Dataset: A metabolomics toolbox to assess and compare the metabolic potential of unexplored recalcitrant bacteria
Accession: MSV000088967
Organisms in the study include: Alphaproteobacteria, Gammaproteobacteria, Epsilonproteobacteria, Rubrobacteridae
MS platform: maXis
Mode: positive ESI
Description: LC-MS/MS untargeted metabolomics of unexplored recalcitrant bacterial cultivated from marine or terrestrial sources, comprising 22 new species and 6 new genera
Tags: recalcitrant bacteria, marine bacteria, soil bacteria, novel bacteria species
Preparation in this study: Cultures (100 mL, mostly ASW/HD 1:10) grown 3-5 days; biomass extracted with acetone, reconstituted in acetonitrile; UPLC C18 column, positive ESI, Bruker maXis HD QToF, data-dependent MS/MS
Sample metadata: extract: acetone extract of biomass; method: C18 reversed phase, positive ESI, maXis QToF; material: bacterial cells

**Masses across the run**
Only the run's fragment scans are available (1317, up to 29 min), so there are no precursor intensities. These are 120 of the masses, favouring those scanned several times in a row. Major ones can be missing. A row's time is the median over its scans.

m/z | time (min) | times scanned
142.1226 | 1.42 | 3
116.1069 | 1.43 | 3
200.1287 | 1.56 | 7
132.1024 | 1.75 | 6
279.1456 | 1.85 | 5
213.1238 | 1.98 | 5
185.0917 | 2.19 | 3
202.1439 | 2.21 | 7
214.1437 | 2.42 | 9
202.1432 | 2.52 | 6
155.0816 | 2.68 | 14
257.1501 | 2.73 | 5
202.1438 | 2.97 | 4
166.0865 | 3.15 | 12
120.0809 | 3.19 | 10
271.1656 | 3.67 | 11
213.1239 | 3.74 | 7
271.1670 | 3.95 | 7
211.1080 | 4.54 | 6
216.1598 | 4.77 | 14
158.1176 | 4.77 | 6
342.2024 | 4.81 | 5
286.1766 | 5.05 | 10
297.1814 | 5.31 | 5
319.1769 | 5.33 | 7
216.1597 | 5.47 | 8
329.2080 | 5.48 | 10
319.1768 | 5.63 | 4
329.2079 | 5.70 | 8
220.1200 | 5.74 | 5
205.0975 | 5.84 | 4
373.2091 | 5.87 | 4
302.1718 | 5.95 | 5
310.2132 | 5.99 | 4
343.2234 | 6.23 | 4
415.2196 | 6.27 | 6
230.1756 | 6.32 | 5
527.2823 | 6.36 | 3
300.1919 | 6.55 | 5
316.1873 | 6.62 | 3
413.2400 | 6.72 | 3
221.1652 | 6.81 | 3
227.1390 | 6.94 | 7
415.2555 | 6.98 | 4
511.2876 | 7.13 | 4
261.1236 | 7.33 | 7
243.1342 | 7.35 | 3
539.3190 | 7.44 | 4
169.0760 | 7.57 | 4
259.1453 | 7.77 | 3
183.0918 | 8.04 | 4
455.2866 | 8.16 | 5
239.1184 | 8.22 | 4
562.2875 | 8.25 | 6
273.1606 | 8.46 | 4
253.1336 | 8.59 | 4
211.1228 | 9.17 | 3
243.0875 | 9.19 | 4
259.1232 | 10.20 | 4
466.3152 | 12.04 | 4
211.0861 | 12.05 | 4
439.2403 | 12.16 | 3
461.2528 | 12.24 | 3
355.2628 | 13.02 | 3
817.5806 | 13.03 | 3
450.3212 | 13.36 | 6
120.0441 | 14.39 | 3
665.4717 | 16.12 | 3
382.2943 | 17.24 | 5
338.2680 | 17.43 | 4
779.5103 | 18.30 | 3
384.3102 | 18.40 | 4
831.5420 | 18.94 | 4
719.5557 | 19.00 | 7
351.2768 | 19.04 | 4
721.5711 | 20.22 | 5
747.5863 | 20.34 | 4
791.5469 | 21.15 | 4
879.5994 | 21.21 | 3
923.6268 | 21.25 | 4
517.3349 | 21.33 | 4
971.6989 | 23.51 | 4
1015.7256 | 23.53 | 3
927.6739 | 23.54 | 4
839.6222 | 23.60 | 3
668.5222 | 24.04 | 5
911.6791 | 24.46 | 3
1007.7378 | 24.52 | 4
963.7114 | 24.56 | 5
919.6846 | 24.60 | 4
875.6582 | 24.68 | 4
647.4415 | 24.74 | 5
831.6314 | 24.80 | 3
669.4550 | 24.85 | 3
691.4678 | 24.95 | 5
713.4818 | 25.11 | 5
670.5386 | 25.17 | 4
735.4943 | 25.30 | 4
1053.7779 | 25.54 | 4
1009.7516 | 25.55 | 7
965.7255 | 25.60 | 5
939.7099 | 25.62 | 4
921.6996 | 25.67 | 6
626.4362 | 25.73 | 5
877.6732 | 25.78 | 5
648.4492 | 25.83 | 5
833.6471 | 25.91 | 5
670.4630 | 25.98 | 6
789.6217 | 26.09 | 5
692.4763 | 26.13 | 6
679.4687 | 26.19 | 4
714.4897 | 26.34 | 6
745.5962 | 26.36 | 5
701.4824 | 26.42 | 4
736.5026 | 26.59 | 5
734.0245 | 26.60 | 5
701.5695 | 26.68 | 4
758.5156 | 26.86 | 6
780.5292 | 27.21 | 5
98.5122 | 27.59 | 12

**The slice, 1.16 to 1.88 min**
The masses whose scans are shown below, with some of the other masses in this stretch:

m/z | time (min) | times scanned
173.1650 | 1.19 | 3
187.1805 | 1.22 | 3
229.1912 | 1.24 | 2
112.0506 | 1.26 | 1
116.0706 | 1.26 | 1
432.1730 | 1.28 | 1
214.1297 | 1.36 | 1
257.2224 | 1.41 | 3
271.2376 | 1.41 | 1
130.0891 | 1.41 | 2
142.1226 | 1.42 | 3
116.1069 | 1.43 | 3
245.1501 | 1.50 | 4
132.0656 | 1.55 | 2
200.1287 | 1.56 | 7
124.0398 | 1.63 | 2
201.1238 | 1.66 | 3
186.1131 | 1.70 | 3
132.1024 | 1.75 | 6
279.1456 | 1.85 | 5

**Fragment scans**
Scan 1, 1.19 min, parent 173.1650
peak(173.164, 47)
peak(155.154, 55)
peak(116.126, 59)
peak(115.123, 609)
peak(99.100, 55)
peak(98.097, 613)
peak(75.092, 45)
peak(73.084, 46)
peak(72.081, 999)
Likely formula C9H20N2O ([M+H]+, ion C9H21N2O+). Confidence 0.97.
Peaks: m/z 72.081 C4H10N+ (loss of C5H11NO); m/z 75.092 C3H11N2+ (loss of C6H10O); m/z 98.097 C6H12N+ (loss of C3H9NO); m/z 115.123 C6H15N2+ (loss of C3H6O); m/z 155.154 C9H19N2+ (loss of H2O); m/z 173.164 precursor
Ranked candidates for C9H20N2O [M+H]+: CC(=O)CC(C)NCCCCN: 0.20; not listed: 0.80

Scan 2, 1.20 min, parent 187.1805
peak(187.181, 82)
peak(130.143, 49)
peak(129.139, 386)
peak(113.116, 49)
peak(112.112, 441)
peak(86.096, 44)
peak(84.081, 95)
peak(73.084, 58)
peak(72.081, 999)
Likely formula C10H22N2O ([M+H]+, ion C10H23N2O+). Confidence 0.96.
Peaks: m/z 72.081 C4H10N+ (loss of C6H13NO); m/z 84.081 C5H10N+ (loss of C5H13NO); m/z 86.096 C5H12N+ (loss of C5H11NO); m/z 112.112 C7H14N+ (loss of C3H9NO); m/z 129.139 C7H17N2+ (loss of C3H6O); m/z 187.181 precursor

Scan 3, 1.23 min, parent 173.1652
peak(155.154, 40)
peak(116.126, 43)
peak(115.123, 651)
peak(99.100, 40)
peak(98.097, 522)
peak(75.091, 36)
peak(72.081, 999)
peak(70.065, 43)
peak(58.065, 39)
Likely formula C9H20N2O ([M+H]+, ion C9H21N2O+). Confidence 0.97.
Peaks: m/z 70.065 C4H8N+ (loss of C5H13NO); m/z 72.081 C4H10N+ (loss of C5H11NO); m/z 98.097 C6H12N+ (loss of C3H9NO); m/z 115.123 C6H15N2+ (loss of C3H6O); m/z 155.154 C9H19N2+ (loss of H2O)
Ranked candidates for C9H20N2O [M+H]+: CC(=O)CC(C)NCCCCN: 0.20; not listed: 0.80

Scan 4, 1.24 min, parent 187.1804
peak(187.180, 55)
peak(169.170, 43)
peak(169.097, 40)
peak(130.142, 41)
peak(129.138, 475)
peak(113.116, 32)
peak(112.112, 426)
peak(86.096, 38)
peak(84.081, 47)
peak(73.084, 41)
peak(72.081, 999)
Likely formula C10H22N2O ([M+H]+, ion C10H23N2O+). Confidence 0.96.
Peaks: m/z 72.081 C4H10N+ (loss of C6H13NO); m/z 84.081 C5H10N+ (loss of C5H13NO); m/z 112.112 C7H14N+ (loss of C3H9NO); m/z 129.138 C7H17N2+ (loss of C3H6O); m/z 169.170 C10H21N2+ (loss of H2O); m/z 187.180 precursor

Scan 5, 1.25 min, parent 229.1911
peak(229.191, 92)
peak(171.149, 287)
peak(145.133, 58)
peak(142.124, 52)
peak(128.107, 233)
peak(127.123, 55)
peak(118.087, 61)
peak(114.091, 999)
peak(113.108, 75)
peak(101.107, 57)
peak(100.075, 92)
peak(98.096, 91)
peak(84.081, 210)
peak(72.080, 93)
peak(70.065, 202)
Likely formula C12H24N2O2 ([M+H]+, ion C12H25N2O2+). Confidence 0.97.
Peaks: m/z 70.065 C4H8N+ (loss of C8H17NO2); m/z 72.080 C4H10N+ (loss of C8H15NO2); m/z 84.081 C5H10N+ (loss of C7H15NO2); m/z 98.096 C6H12N+ (loss of C6H13NO2); m/z 100.075 C5H10NO+ (loss of C7H15NO); m/z 101.107 C5H13N2+ (loss of C7H12O2); m/z 113.108 C6H13N2+ (loss of C6H12O2); m/z 114.091 C6H12NO+ (loss of C6H13NO); m/z 118.087 C5H12NO2+ (loss of C7H13N); m/z 127.123 C7H15N2+ (loss of C5H10O2); m/z 128.107 C7H14NO+ (loss of C5H11NO); m/z 142.124 C8H16NO+ (loss of C4H9NO); m/z 145.133 C7H17N2O+ (loss of C5H8O); m/z 171.149 C9H19N2O+ (loss of C3H6O); m/z 229.191 precursor

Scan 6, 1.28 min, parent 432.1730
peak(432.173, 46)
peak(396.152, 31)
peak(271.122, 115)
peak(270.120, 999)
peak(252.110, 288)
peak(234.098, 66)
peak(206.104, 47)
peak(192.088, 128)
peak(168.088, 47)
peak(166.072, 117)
Tentative composition C15H30NO13+. Confidence 0.76.
Peaks: m/z 166.072 C5H12NO5+; m/z 168.088 C5H14NO5+; m/z 234.098 C9H16NO6+ (loss of C6H14O7); m/z 252.110 C9H18NO7+ (loss of C6H12O6); m/z 270.120 C9H20NO8+ (loss of C6H10O5); m/z 432.173 precursor

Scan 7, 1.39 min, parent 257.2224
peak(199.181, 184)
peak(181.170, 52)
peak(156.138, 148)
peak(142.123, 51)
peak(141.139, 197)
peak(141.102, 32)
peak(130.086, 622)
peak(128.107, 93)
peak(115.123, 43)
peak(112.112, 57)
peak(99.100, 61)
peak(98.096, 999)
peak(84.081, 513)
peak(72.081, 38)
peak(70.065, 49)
Likely formula C14H28N2O2 ([M+H]+, ion C14H29N2O2+). Confidence 0.92.
Peaks: m/z 70.065 C4H8N+ (loss of C10H21NO2); m/z 84.081 C5H10N+ (loss of C9H19NO2); m/z 98.096 C6H12N+ (loss of C8H17NO2); m/z 112.112 C7H14N+ (loss of C7H15NO2); m/z 115.123 C6H15N2+ (loss of C8H14O2); m/z 128.107 C7H14NO+ (loss of C7H15NO); m/z 130.086 C6H12NO2+ (loss of C8H17N); m/z 141.139 C8H17N2+ (loss of C6H12O2); m/z 142.123 C8H16NO+ (loss of C6H13NO); m/z 156.138 C9H18NO+ (loss of C5H11NO); m/z 181.170 C11H21N2+ (loss of C3H8O2); m/z 199.181 C11H23N2O+ (loss of C3H6O)
Ranked candidates for C14H28N2O2 [M+H]+: CC(=O)CC(C)NCCCCNC(C)CC(C)=O (in silico): 0.21; not listed: 0.79

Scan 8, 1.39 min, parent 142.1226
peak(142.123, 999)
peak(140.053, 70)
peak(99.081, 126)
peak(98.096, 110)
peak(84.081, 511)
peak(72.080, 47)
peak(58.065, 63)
Ion formula C8H16NO+; adduct and structure open. Confidence 0.99.
Peaks: m/z 58.065 C3H8N+ (loss of C5H8O); m/z 72.080 C4H10N+ (loss of C4H6O); m/z 84.081 C5H10N+ (loss of C3H6O); m/z 98.096 C6H12N+ (loss of C2H4O); m/z 99.081 C6H11O+ (loss of C2H5N); m/z 142.123 precursor

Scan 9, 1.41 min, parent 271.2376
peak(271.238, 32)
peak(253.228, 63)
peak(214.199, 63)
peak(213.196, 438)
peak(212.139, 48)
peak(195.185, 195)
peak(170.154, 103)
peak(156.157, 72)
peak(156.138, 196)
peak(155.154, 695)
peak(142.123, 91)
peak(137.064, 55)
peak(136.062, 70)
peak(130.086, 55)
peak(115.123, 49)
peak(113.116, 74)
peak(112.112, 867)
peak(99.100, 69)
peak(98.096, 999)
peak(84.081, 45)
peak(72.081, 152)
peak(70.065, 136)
Likely formula C15H30N2O2 ([M+H]+, ion C15H31N2O2+). Confidence 0.81.
Peaks: m/z 70.065 C4H8N+; m/z 72.081 C4H10N+ (loss of C11H21NO2); m/z 84.081 C5H10N+ (loss of C10H21NO2); m/z 98.096 C6H12N+ (loss of C9H19NO2); m/z 112.112 C7H14N+ (loss of C8H17NO2); m/z 115.123 C6H15N2+ (loss of C9H16O2); m/z 130.086 C6H12NO2+ (loss of C9H19N); m/z 142.123 C8H16NO+ (loss of C7H15NO); m/z 155.154 C9H19N2+ (loss of C6H12O2); m/z 156.138 C9H18NO+ (loss of C6H13NO); m/z 170.154 C10H20NO+ (loss of C5H11NO); m/z 195.185 C12H23N2+ (loss of C3H8O2); m/z 213.196 C12H25N2O+ (loss of C3H6O); m/z 253.228 C15H29N2O+ (loss of H2O); m/z 271.238 precursor

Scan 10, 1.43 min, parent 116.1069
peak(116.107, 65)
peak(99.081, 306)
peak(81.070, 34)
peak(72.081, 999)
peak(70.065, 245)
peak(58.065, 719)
Ion formula C6H14NO+; adduct and structure open. Confidence 0.99.
Peaks: m/z 58.065 C3H8N+ (loss of C3H6O); m/z 70.065 C4H8N+ (loss of C2H6O); m/z 72.081 C4H10N+ (loss of C2H4O); m/z 99.081 C6H11O+ (loss of NH3); m/z 116.107 precursor

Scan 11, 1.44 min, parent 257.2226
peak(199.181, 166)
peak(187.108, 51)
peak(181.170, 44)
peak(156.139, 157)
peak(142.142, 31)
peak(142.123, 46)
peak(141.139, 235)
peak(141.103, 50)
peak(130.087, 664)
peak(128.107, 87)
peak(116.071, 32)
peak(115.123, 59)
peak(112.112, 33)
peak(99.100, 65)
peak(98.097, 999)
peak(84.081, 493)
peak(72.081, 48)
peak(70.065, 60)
Likely formula C14H28N2O2 ([M+H]+, ion C14H29N2O2+). Confidence 0.92.
Peaks: m/z 70.065 C4H8N+ (loss of C10H21NO2); m/z 72.081 C4H10N+ (loss of C10H19NO2); m/z 84.081 C5H10N+ (loss of C9H19NO2); m/z 98.097 C6H12N+ (loss of C8H17NO2); m/z 115.123 C6H15N2+ (loss of C8H14O2); m/z 128.107 C7H14NO+ (loss of C7H15NO); m/z 130.087 C6H12NO2+ (loss of C8H17N); m/z 141.103 C7H13N2O+ (loss of C7H16O); m/z 141.139 C8H17N2+ (loss of C6H12O2); m/z 142.123 C8H16NO+ (loss of C6H13NO); m/z 156.139 C9H18NO+ (loss of C5H11NO); m/z 181.170 C11H21N2+ (loss of C3H8O2); m/z 199.181 C11H23N2O+ (loss of C3H6O)
Ranked candidates for C14H28N2O2 [M+H]+: CC(=O)CC(C)NCCCCNC(C)CC(C)=O (in silico): 0.21; not listed: 0.79

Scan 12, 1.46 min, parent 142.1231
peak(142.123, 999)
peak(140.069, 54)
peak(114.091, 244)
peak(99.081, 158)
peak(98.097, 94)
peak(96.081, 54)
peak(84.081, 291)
Likely formula C8H15NO ([M+H]+, ion C8H16NO+). Confidence 0.96.
Peaks: m/z 84.081 C5H10N+ (loss of C3H6O); m/z 96.081 C6H10N+ (loss of C2H6O); m/z 98.097 C6H12N+ (loss of C2H4O); m/z 99.081 C6H11O+ (loss of C2H5N); m/z 114.091 C6H12NO+ (loss of C2H4); m/z 142.123 precursor
Ranked candidates for C8H15NO [M+H]+: CC1OCN2CCCCC12: 0.09; Pelletierine, CC(=O)CC1CCCCN1: 0.05; Hygrine, CC(=O)CC1CCCN1C: 0.05; not listed: 0.81

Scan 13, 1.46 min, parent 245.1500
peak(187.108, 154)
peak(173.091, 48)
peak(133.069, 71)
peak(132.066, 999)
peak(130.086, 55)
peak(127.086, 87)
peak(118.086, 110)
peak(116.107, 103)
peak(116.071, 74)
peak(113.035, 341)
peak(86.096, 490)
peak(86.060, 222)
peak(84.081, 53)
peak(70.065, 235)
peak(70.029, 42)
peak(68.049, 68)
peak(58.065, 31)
[M+H]+ of C11H20N2O4; a weak lead is CC(C)CC(N)C(=O)N1CC(O)CC1C(=O)O or something close to it. Confidence 0.65. Likely class: Carboxylic acids and derivatives.
Peaks: m/z 68.049 C4H6N+ (loss of C7H15NO4); m/z 70.029 C3H4NO+ (loss of C8H17NO3); m/z 70.065 C4H8N+ (loss of C7H13NO4); m/z 84.081 C5H10N+ (loss of C6H11NO4); m/z 86.060 C4H8NO+ (loss of C7H13NO3); m/z 86.096 C5H12N+ (loss of C6H9NO4); m/z 113.035 C4H5N2O2+ (loss of C7H16O2); m/z 116.071 C5H10NO2+ (loss of C6H11NO2); m/z 116.107 C6H14NO+ (loss of C5H7NO3); m/z 118.086 C5H12NO2+ (loss of C6H9NO2); m/z 127.086 C6H11N2O+ (loss of C5H10O3); m/z 130.086 C6H12NO2+ (loss of C5H9NO2); m/z 132.066 C5H10NO3+ (loss of C6H11NO); m/z 173.091 C7H13N2O3+ (loss of C4H8O); m/z 187.108 C8H15N2O3+ (loss of C3H6O)

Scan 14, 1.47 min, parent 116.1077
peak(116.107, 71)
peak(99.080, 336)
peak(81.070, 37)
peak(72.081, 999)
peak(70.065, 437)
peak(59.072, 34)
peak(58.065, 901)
Ion formula C6H14NO+; adduct and structure open. Confidence 0.99.
Peaks: m/z 58.065 C3H8N+ (loss of C3H6O); m/z 70.065 C4H8N+ (loss of C2H6O); m/z 72.081 C4H10N+ (loss of C2H4O); m/z 99.080 C6H11O+ (loss of NH3); m/z 116.107 precursor

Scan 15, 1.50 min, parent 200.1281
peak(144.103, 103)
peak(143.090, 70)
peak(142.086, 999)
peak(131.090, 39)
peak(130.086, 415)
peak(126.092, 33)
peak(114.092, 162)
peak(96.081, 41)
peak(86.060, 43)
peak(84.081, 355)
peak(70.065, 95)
Likely formula C10H17NO3 ([M+H]+, ion C10H18NO3+). Confidence 0.93.
Peaks: m/z 70.065 C4H8N+ (loss of C6H10O3); m/z 84.081 C5H10N+ (loss of C5H8O3); m/z 86.060 C4H8NO+ (loss of C6H10O2); m/z 96.081 C6H10N+ (loss of C4H8O3); m/z 114.092 C6H12NO+ (loss of C4H6O2); m/z 130.086 C6H12NO2+ (loss of C4H6O); m/z 142.086 C7H12NO2+ (loss of C3H6O); m/z 144.103 C7H14NO2+ (loss of C3H4O)
Ranked candidates for C10H17NO3 [M+H]+: CC(=O)CC(C)N1CCCC1C(=O)O: 0.18; not listed: 0.82

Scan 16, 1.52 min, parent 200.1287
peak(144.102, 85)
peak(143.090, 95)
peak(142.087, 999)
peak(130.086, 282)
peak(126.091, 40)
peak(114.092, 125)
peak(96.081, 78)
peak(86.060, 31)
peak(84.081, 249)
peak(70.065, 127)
Likely formula C10H17NO3 ([M+H]+, ion C10H18NO3+). Confidence 0.93.
Peaks: m/z 70.065 C4H8N+ (loss of C6H10O3); m/z 84.081 C5H10N+ (loss of C5H8O3); m/z 96.081 C6H10N+ (loss of C4H8O3); m/z 114.092 C6H12NO+ (loss of C4H6O2); m/z 126.091 C7H12NO+ (loss of C3H6O2); m/z 130.086 C6H12NO2+ (loss of C4H6O); m/z 142.087 C7H12NO2+ (loss of C3H6O); m/z 144.102 C7H14NO2+ (loss of C3H4O)
Ranked candidates for C10H17NO3 [M+H]+: CC(=O)CC(C)N1CCCC1C(=O)O: 0.18; not listed: 0.82

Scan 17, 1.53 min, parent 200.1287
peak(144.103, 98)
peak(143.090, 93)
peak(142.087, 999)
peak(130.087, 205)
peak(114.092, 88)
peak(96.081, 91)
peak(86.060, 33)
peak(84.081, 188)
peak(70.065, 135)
Likely formula C10H17NO3 ([M+H]+, ion C10H18NO3+). Confidence 0.93.
Peaks: m/z 70.065 C4H8N+ (loss of C6H10O3); m/z 84.081 C5H10N+ (loss of C5H8O3); m/z 96.081 C6H10N+ (loss of C4H8O3); m/z 114.092 C6H12NO+ (loss of C4H6O2); m/z 130.087 C6H12NO2+ (loss of C4H6O); m/z 142.087 C7H12NO2+ (loss of C3H6O); m/z 144.103 C7H14NO2+ (loss of C3H4O)
Ranked candidates for C10H17NO3 [M+H]+: CC(=O)CC(C)N1CCCC1C(=O)O: 0.18; not listed: 0.82

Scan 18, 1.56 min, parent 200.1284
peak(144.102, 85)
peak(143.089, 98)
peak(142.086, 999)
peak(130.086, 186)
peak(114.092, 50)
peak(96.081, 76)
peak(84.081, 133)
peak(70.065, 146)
Likely formula C10H17NO3 ([M+H]+, ion C10H18NO3+). Confidence 0.93.
Peaks: m/z 70.065 C4H8N+ (loss of C6H10O3); m/z 84.081 C5H10N+ (loss of C5H8O3); m/z 96.081 C6H10N+ (loss of C4H8O3); m/z 114.092 C6H12NO+ (loss of C4H6O2); m/z 130.086 C6H12NO2+ (loss of C4H6O); m/z 142.086 C7H12NO2+ (loss of C3H6O); m/z 144.102 C7H14NO2+ (loss of C3H4O)
Ranked candidates for C10H17NO3 [M+H]+: CC(=O)CC(C)N1CCCC1C(=O)O: 0.18; not listed: 0.82

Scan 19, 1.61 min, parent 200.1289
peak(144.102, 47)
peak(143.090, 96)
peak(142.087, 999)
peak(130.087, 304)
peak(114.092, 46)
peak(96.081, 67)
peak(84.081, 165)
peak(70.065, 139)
Likely formula C10H17NO3 ([M+H]+, ion C10H18NO3+). Confidence 0.93.
Peaks: m/z 70.065 C4H8N+ (loss of C6H10O3); m/z 84.081 C5H10N+ (loss of C5H8O3); m/z 96.081 C6H10N+ (loss of C4H8O3); m/z 114.092 C6H12NO+ (loss of C4H6O2); m/z 130.087 C6H12NO2+ (loss of C4H6O); m/z 142.087 C7H12NO2+ (loss of C3H6O); m/z 144.102 C7H14NO2+ (loss of C3H4O)
Ranked candidates for C10H17NO3 [M+H]+: CC(=O)CC(C)N1CCCC1C(=O)O: 0.18; not listed: 0.82

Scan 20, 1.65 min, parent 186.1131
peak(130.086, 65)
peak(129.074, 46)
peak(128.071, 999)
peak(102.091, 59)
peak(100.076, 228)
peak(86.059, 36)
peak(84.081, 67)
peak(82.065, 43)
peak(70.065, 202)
Likely formula C9H15NO3 ([M+H]+, ion C9H16NO3+). Confidence 0.98.
Peaks: m/z 70.065 C4H8N+ (loss of C5H8O3); m/z 82.065 C5H8N+ (loss of C4H8O3); m/z 84.081 C5H10N+ (loss of C4H6O3); m/z 100.076 C5H10NO+ (loss of C4H6O2); m/z 102.091 C5H12NO+ (loss of C4H4O2); m/z 128.071 C6H10NO2+ (loss of C3H6O); m/z 130.086 C6H12NO2+ (loss of C3H4O)
Ranked candidates for C9H15NO3 [M+H]+: CC(=O)CCN1CCCC1C(=O)O (in silico): 0.18; not listed: 0.82

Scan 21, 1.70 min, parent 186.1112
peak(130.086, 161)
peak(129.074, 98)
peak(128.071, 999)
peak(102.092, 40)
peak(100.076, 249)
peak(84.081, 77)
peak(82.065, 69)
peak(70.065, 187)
Tentative composition C9H16NO3+. Confidence 0.74.
Peaks: m/z 70.065 C4H8N+ (loss of C5H8O3); m/z 82.065 C5H8N+ (loss of C4H8O3); m/z 84.081 C5H10N+ (loss of C4H6O3); m/z 100.076 C5H10NO+ (loss of C4H6O2); m/z 128.071 C6H10NO2+ (loss of C3H6O); m/z 130.086 C6H12NO2+ (loss of C3H4O)

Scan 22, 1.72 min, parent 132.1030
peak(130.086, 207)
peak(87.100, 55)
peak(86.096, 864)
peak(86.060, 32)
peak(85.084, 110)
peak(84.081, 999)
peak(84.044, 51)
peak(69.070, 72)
Likely formula C6H13NO2 ([M+H]+, ion C6H14NO2+). Confidence 1.00. Likely class: Carboxylic acids and derivatives.
Peaks: m/z 69.070 C5H9+ (loss of CH5NO2); m/z 84.044 C4H6NO+; m/z 84.081 C5H10N+ (loss of CH4O2); m/z 86.096 C5H12N+ (loss of CH2O2)
Ranked candidates for C6H13NO2 [M+H]+: Leucine, CC(C)CC(N)C(=O)O: 0.12; Norleucine, CCCCC(N)C(=O)O: 0.04; Isoleucine, CCC(C)C(N)C(=O)O: 0.04; not listed: 0.80

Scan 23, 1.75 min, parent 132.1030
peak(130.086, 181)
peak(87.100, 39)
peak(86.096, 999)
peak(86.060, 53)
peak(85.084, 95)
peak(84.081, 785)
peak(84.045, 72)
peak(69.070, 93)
Likely formula C6H13NO2 ([M+H]+, ion C6H14NO2+). Confidence 0.99.
Peaks: m/z 69.070 C5H9+ (loss of CH5NO2); m/z 84.045 C4H6NO+; m/z 84.081 C5H10N+ (loss of CH4O2); m/z 86.060 C4H8NO+ (loss of C2H6O); m/z 86.096 C5H12N+ (loss of CH2O2)
Ranked candidates for C6H13NO2 [M+H]+: Leucine, CC(C)CC(N)C(=O)O: 0.06; Isoleucine, CCC(C)C(N)C(=O)O: 0.05; not listed: 0.89

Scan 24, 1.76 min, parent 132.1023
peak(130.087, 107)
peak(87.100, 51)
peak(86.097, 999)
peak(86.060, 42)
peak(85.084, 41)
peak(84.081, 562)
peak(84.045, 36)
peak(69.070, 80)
Likely formula C6H13NO2 ([M+H]+, ion C6H14NO2+). Confidence 1.00. Likely class: Carboxylic acids and derivatives.
Peaks: m/z 69.070 C5H9+ (loss of CH5NO2); m/z 84.081 C5H10N+ (loss of CH4O2); m/z 86.060 C4H8NO+ (loss of C2H6O); m/z 86.097 C5H12N+ (loss of CH2O2)
Ranked candidates for C6H13NO2 [M+H]+: Leucine, CC(C)CC(N)C(=O)O: 0.06; Isoleucine, CCC(C)C(N)C(=O)O: 0.05; not listed: 0.89

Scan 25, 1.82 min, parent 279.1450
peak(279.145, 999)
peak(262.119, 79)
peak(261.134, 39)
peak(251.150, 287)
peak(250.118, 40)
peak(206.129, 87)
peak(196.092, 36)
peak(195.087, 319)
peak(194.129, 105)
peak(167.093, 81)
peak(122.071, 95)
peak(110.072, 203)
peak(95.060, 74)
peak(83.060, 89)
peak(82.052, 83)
Likely formula C13H18N4O3 ([M+H]+, ion C13H19N4O3+). Confidence 0.77. Likely class: Carboxylic acids and derivatives.
Peaks: m/z 83.060 C4H7N2+ (loss of C9H12N2O3); m/z 95.060 C5H7N2+ (loss of C8H12N2O3); m/z 110.072 C5H8N3+ (loss of C8H11NO3); m/z 122.071 C6H8N3+ (loss of C7H11NO3); m/z 167.093 C7H11N4O+ (loss of C6H8O2); m/z 194.129 C10H16N3O+ (loss of C3H3NO2); m/z 195.087 C8H11N4O2+ (loss of C5H8O); m/z 206.129 C11H16N3O+ (loss of C2H3NO2); m/z 250.118 C12H16N3O3+ (loss of CH3N); m/z 251.150 C12H19N4O2+ (loss of CO); m/z 261.134 C13H17N4O2+ (loss of H2O); m/z 262.119 C13H16N3O3+ (loss of NH3); m/z 279.145 precursor

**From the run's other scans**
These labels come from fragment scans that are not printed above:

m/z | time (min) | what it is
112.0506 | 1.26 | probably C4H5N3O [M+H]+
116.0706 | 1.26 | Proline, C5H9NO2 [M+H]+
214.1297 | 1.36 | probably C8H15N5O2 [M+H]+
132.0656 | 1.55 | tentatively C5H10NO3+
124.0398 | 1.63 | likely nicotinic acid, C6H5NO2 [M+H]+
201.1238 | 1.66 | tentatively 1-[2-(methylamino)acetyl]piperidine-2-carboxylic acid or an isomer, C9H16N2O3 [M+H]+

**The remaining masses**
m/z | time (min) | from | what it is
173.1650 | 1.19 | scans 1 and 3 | probably C9H20N2O [M+H]+
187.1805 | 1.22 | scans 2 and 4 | probably C10H22N2O [M+H]+
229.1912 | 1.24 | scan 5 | probably C12H24N2O2 [M+H]+
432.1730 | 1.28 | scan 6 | tentatively C15H30NO13+
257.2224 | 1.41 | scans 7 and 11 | probably C14H28N2O2 [M+H]+
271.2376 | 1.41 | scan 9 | probably C15H30N2O2 [M+H]+
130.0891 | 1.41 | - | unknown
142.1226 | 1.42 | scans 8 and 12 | probably C8H15NO [M+H]+
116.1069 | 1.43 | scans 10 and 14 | C6H14NO+
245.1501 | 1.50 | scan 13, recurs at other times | tentatively CC(C)CC(N)C(=O)N1CC(O)CC1C(=O)O or an isomer, C11H20N2O4 [M+H]+ (perhaps background, or a peak's tail)
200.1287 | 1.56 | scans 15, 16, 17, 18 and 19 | probably C10H17NO3 [M+H]+
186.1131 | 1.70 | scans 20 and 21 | probably C9H15NO3 [M+H]+
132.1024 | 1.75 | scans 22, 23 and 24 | probably C6H13NO2 [M+H]+
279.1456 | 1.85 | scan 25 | probably C13H18N4O3 [M+H]+